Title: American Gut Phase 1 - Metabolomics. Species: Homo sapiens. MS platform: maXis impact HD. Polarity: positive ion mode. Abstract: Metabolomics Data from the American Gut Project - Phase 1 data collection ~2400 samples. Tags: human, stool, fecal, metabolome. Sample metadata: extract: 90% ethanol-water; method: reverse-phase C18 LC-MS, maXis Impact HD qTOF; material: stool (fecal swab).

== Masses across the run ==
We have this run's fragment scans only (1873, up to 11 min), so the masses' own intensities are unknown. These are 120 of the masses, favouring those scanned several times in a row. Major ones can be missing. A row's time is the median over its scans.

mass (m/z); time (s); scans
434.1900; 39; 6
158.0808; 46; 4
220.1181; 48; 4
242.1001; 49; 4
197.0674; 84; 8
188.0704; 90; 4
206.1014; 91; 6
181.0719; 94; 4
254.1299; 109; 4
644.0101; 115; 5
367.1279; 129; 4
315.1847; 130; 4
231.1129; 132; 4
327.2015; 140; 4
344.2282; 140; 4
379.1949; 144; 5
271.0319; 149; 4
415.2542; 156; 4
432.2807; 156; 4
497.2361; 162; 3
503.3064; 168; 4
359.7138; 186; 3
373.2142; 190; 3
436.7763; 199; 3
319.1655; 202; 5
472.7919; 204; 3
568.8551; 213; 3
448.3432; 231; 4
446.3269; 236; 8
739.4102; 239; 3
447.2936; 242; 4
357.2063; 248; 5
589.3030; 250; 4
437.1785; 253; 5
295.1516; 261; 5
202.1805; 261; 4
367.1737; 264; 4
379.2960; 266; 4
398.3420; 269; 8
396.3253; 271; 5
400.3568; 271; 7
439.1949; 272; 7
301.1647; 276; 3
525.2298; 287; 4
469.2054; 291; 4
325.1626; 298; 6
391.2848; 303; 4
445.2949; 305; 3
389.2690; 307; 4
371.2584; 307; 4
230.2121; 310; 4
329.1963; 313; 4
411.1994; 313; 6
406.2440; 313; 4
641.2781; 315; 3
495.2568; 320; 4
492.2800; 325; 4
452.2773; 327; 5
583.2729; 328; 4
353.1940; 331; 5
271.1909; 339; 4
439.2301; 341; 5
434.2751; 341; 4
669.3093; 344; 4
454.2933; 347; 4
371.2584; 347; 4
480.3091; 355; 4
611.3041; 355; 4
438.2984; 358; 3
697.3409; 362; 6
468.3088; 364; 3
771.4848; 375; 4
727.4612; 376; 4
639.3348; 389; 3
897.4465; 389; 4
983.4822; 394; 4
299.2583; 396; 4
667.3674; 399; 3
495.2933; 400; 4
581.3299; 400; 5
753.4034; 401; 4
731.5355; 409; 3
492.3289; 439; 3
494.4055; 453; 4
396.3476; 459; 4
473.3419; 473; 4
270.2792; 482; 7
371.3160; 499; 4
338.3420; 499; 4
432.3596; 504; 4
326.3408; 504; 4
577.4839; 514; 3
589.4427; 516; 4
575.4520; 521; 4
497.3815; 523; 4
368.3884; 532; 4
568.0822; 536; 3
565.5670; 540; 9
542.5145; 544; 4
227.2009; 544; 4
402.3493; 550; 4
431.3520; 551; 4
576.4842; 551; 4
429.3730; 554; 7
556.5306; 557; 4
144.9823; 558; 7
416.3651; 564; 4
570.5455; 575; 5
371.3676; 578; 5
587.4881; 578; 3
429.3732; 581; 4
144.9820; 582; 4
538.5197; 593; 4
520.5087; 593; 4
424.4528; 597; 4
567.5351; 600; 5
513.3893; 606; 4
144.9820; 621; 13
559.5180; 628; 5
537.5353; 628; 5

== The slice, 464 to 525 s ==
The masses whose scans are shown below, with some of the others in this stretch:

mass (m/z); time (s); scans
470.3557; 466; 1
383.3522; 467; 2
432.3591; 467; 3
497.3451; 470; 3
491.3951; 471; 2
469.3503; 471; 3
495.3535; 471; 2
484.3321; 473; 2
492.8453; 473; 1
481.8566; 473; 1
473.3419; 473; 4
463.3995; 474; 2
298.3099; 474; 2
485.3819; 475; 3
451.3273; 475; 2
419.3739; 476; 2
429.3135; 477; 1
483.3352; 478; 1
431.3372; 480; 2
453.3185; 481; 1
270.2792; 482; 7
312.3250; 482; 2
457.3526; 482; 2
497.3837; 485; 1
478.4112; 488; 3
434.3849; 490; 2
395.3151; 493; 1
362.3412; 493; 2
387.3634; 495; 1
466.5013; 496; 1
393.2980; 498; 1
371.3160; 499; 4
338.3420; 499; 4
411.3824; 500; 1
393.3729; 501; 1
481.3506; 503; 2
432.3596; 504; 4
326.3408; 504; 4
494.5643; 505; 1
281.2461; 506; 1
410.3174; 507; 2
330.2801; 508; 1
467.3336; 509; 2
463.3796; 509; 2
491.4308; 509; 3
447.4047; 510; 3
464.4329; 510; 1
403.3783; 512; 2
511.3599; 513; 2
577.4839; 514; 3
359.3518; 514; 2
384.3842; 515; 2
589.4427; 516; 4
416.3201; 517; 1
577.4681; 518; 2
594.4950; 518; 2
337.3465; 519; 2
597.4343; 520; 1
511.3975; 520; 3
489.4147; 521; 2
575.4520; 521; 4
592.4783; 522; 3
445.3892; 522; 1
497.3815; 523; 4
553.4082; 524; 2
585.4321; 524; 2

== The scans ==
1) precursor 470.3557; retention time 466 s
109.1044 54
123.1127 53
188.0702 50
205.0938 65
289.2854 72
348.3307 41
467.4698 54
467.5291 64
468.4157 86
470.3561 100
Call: No confident formula. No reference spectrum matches.

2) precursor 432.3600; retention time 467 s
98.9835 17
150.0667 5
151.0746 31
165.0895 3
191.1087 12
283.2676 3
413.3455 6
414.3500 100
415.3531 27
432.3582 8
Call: Ion formula probably C26H46N3O2+. A better scan would help confirm this.

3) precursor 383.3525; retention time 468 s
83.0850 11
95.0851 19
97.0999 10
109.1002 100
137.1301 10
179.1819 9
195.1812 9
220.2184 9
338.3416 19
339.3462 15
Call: Ion formula probably C24H47O3+.

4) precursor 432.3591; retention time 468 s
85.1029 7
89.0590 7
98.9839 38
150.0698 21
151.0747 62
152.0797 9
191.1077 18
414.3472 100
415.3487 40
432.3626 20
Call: Ion formula probably C26H46N3O2+. A better scan would help confirm this. Estimated probability 0.78.
Peaks: 151.0747 C9H11O2+; 191.1077 C12H15O2+; 414.3472 C26H44N3O+; 432.3626 C26H46N3O2+ precursor

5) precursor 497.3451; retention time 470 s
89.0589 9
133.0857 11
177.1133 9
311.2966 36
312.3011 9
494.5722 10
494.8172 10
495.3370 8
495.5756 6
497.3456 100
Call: Ion formula probably C26H50NaO7+. This ion alone may not settle the call.

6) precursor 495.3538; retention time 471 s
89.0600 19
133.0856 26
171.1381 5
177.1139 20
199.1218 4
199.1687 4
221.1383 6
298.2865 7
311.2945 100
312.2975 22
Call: Ion formula probably C24H52N2O6P+. A better scan would help confirm this. Estimated probability 0.70.
Peaks: 171.1381 C10H19O2+; 199.1687 C12H23O2+; 311.2945 C20H39O2+

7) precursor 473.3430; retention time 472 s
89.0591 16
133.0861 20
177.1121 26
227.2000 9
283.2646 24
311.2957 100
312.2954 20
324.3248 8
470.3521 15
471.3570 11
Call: Low-mass fragments fit 133.0861 C6H13O3+. Often a marker: 133.0861 (polyethylene glycol unit); isomers are possible. No confident formula. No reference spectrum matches.

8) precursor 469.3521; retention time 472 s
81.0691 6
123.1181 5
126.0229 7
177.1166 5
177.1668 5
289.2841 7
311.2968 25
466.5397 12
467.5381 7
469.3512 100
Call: Ion formula probably C27H49O6+. A better scan would help confirm this.

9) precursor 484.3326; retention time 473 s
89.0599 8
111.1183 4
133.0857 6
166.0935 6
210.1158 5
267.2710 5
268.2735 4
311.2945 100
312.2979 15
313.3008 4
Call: Low-mass fragments fit 133.0857 C6H13O3+, 89.0599 C4H9O2+. No confident formula. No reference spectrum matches.

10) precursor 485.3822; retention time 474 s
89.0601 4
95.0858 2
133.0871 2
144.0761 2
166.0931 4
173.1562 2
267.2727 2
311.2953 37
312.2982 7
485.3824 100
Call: Ion formula probably C28H53O6+. A better scan would help confirm this. Estimated probability 0.78.
Peaks: 95.0858 C7H11+; 311.2953 C20H39O2+; 485.3824 C28H53O6+ precursor

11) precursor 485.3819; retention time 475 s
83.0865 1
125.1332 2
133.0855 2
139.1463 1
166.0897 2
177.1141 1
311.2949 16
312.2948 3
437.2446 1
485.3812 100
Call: Ion formula probably C28H53O6+. A better scan would help confirm this. Estimated probability 0.80.
Peaks: 83.0865 C6H11+; 125.1332 C9H17+; 311.2949 C20H39O2+; 485.3812 C28H53O6+ precursor
Ranked candidates for C28H52O6 [M+H]+: C=C(C)C(=O)OCCOCCOCCOC(=O)CCCCCCCCCCCCCCCCC, p=0.15; not listed, p=0.85

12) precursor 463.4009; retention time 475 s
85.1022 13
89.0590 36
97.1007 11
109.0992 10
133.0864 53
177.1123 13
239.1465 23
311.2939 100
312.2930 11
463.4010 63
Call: Composition C26H55O6+; not identified further. A better scan would help confirm this.

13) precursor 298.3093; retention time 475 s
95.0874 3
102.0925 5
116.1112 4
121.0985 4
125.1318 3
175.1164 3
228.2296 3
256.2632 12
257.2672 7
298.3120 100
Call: Composition C19H40NO+; not identified further. A better scan would help confirm this.

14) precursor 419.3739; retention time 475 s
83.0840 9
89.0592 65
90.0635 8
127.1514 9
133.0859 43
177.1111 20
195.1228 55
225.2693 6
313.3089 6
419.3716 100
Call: [M+H]+ of C24H50O5; a weak lead is 2-[2-[2-(2-hexadecoxyethoxy)ethoxy]ethoxy]ethanol, CCCCCCCCCCCCCCCCOCCOCCOCCOCCO or something close to it. A better scan would help confirm this. Estimated probability 0.61.
Peaks: 195.1228 C8H19O5+; 419.3716 C24H51O5+ precursor

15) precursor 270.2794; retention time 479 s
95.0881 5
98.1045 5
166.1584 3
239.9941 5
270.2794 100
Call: Composition C17H36NO+; not identified further. A better scan would help confirm this.

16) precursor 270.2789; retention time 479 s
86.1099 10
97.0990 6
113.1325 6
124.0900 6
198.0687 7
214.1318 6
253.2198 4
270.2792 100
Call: Ion formula probably C17H36NO+.

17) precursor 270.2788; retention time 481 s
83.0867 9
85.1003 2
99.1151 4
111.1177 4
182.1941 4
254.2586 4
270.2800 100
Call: Composition C17H36NO+; not identified further. A better scan would help confirm this.

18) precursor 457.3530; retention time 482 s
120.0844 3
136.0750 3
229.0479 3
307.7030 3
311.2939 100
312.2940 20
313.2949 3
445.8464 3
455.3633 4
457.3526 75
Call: Ion formula probably C26H49O6+. A better scan would help confirm this. Estimated probability 0.77.
Peaks: 311.2939 C20H39O2+; 457.3526 C26H49O6+ precursor

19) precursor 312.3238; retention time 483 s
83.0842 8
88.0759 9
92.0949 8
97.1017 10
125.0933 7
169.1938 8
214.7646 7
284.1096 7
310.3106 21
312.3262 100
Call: Low-mass fragments fit 97.1017 C7H13+, 88.0759 C4H10NO+. No confident formula. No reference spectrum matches.

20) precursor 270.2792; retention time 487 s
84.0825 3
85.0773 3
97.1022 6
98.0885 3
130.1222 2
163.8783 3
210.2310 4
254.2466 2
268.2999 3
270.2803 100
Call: Ion formula probably C17H36NO+.

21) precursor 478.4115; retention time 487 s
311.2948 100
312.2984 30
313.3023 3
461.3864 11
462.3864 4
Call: Composition C26H56NO6+; not identified further. Much of the strong signal is not assigned to this ion.

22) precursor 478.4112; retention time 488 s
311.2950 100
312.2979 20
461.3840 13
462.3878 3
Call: Composition C26H56NO6+; not identified further. Much of the strong signal is not assigned to this ion.

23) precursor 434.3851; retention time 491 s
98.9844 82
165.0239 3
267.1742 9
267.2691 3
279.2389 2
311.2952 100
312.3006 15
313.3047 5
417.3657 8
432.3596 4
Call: Composition C24H52NO5+; not identified further. Much of the strong signal is not assigned to this ion.

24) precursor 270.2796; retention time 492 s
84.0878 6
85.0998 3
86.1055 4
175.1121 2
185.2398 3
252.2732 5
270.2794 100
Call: Composition C17H36NO+; not identified further. A better scan would help confirm this.

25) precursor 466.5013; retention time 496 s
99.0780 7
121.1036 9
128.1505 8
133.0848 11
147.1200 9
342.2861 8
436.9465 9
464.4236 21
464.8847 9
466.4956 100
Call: No confident formula. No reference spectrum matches.

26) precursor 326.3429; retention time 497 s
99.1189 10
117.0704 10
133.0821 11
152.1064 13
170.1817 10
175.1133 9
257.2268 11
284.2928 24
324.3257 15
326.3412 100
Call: Ion formula probably C21H44NO+. A better scan would help confirm this.

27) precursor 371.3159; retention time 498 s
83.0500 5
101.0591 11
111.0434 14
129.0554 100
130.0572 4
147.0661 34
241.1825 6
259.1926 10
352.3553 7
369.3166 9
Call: Composition C22H43O4+; not identified further. A better scan would help confirm this. Estimated probability 0.97.
Peaks: 83.0500 C5H7O+; 101.0591 C5H9O2+; 111.0434 C6H7O2+; 129.0554 C6H9O3+; 147.0661 C6H11O4+

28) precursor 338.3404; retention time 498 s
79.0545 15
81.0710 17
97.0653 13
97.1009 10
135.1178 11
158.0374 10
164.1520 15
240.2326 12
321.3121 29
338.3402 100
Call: Composition C22H44NO+; not identified further. A better scan would help confirm this.

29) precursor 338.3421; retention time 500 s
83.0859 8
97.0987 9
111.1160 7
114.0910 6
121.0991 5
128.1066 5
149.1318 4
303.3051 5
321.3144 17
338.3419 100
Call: Composition C22H44NO+; not identified further. A better scan would help confirm this.

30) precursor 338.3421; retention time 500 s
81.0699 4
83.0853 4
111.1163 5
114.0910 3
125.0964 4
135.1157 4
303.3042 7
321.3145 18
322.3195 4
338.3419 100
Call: Tentatively the lipid FA 22:1 amide (C22H43NO, [M+H]+). Estimated probability 0.50.
Peaks: 81.0699 C6H9+; 83.0853 C6H11+; 111.1163 C8H15+; 114.0910 C6H12NO+; 125.0964 C8H13O+; 303.3042 C22H39+; 321.3145 C22H41O+; 338.3419 C22H44NO+ precursor

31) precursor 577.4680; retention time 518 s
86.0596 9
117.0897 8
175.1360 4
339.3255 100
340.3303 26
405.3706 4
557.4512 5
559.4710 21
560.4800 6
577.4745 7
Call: C32H65O8+; most likely C32H64O8 as [M+H]+. No structure assigned. Estimated probability 0.92.
Peaks: 339.3255 C22H43O2+; 577.4745 C32H65O8+ precursor
Ranked candidates for C32H64O8 [M+H]+: CCCCCCCCCCCCCCCCCC(=O)OCCCCOCCOCCOCCOCCOCCO, p=0.19; CCCCCCCCCCCCCCCCCCCC(=O)OCCOCCOCCOCCOCCOCCO (in silico), p=0.13; CCCCCCCCC=CCCCCCCCCOCCOCCOCCOCCOCCOCCOCCO, p=0.03; not listed, p=0.65

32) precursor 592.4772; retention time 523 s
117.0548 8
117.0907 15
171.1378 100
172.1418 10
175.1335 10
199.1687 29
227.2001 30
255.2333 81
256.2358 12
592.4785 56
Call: C32H66NO8+; most likely C32H62O8 as [M+NH4]+. No structure assigned. Estimated probability 0.90.
Peaks: 117.0548 C5H9O3+; 117.0907 C6H13O2+; 171.1378 C10H19O2+; 175.1335 C9H19O3+; 199.1687 C12H23O2+; 227.2001 C14H27O2+; 592.4785 C32H66NO8+ precursor
Ranked candidates for C32H62O8 [M+NH4]+: CCCCCCCCCCCCCC(=O)OCCOCCOCCOCCOCCOC(=O)CCCCCCC (in silico), p=0.20; CCCCCCCCCCCC(=O)OCCOCCOCCOCCOCCOC(=O)CCCCCCCCC, p=0.04; not listed, p=0.76

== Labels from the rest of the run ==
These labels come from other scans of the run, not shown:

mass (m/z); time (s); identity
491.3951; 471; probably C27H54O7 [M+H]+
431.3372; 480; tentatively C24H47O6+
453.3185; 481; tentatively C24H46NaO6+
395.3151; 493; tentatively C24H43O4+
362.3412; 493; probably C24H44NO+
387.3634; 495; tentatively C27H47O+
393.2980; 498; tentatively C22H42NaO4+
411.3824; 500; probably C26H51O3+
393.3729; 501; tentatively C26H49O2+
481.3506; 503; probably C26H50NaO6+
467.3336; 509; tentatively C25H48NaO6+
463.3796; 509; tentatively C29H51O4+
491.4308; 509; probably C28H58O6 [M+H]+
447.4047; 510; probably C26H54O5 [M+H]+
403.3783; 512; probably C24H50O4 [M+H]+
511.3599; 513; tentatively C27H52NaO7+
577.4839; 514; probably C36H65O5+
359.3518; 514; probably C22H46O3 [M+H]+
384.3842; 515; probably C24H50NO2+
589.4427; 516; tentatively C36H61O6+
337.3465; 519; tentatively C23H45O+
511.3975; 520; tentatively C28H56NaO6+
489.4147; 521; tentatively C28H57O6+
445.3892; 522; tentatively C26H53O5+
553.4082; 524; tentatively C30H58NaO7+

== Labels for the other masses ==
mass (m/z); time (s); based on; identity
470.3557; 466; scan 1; unknown
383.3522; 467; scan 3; tentatively C24H47O3+
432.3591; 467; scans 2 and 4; tentatively C26H46N3O2+
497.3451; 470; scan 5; tentatively C26H50NaO7+
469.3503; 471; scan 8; tentatively C27H49O6+
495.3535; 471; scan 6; tentatively C24H52N2O6P+
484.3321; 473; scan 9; unknown
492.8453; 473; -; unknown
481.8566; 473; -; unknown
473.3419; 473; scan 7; unknown
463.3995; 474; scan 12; probably C26H55O6+
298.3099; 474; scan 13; probably C19H40NO+
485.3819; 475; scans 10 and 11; tentatively C28H53O6+
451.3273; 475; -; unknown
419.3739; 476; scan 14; tentatively 2-[2-[2-(2-hexadecoxyethoxy)ethoxy]ethoxy]ethanol or an isomer, C24H50O5 [M+H]+, usually a lab contaminant
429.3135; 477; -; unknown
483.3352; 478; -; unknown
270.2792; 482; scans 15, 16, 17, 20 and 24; probably C17H36NO+
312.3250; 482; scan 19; unknown
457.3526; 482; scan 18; tentatively C26H49O6+
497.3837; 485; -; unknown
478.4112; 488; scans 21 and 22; probably C26H56NO6+ (the spectrum may be mixed)
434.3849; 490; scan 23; probably C24H52NO5+ (the spectrum may be mixed)
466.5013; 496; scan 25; unknown
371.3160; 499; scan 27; probably C22H43O4+
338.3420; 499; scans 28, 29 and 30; tentatively FA 22:1 amide, C22H43NO [M+H]+, usually a lab contaminant
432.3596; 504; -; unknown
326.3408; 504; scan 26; tentatively C21H44NO+
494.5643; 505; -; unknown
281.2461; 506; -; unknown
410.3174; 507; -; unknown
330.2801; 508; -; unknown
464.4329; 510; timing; probably [M+NH4]+ of the molecule that gives 447.4047 (C26H54O5)
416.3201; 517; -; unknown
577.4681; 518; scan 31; probably C32H64O8 [M+H]+
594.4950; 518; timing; probably [M+NH4]+ of the molecule that gives 577.4681 (C32H64O8)
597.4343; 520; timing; probably [M+Na]+ of the molecule that gives 592.4783 (C32H62O8)
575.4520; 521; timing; probably [M+H]+ of the molecule that gives 592.4783 (C32H62O8)
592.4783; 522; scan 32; probably C32H62O8 [M+NH4]+
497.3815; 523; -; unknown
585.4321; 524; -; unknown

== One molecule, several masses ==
- At 510 s, 2 masses probably come from one molecule, C26H54O5: 447.4047 [M+H]+ and 464.4329 [M+NH4]+.
- At 518 s, 2 masses probably come from one molecule, C32H64O8: 577.4681 [M+H]+ and 594.4950 [M+NH4]+.
- At 522 s, 3 masses probably come from one molecule, C32H62O8: 592.4783 [M+NH4]+, 575.4520 [M+H]+ and 597.4343 [M+Na]+.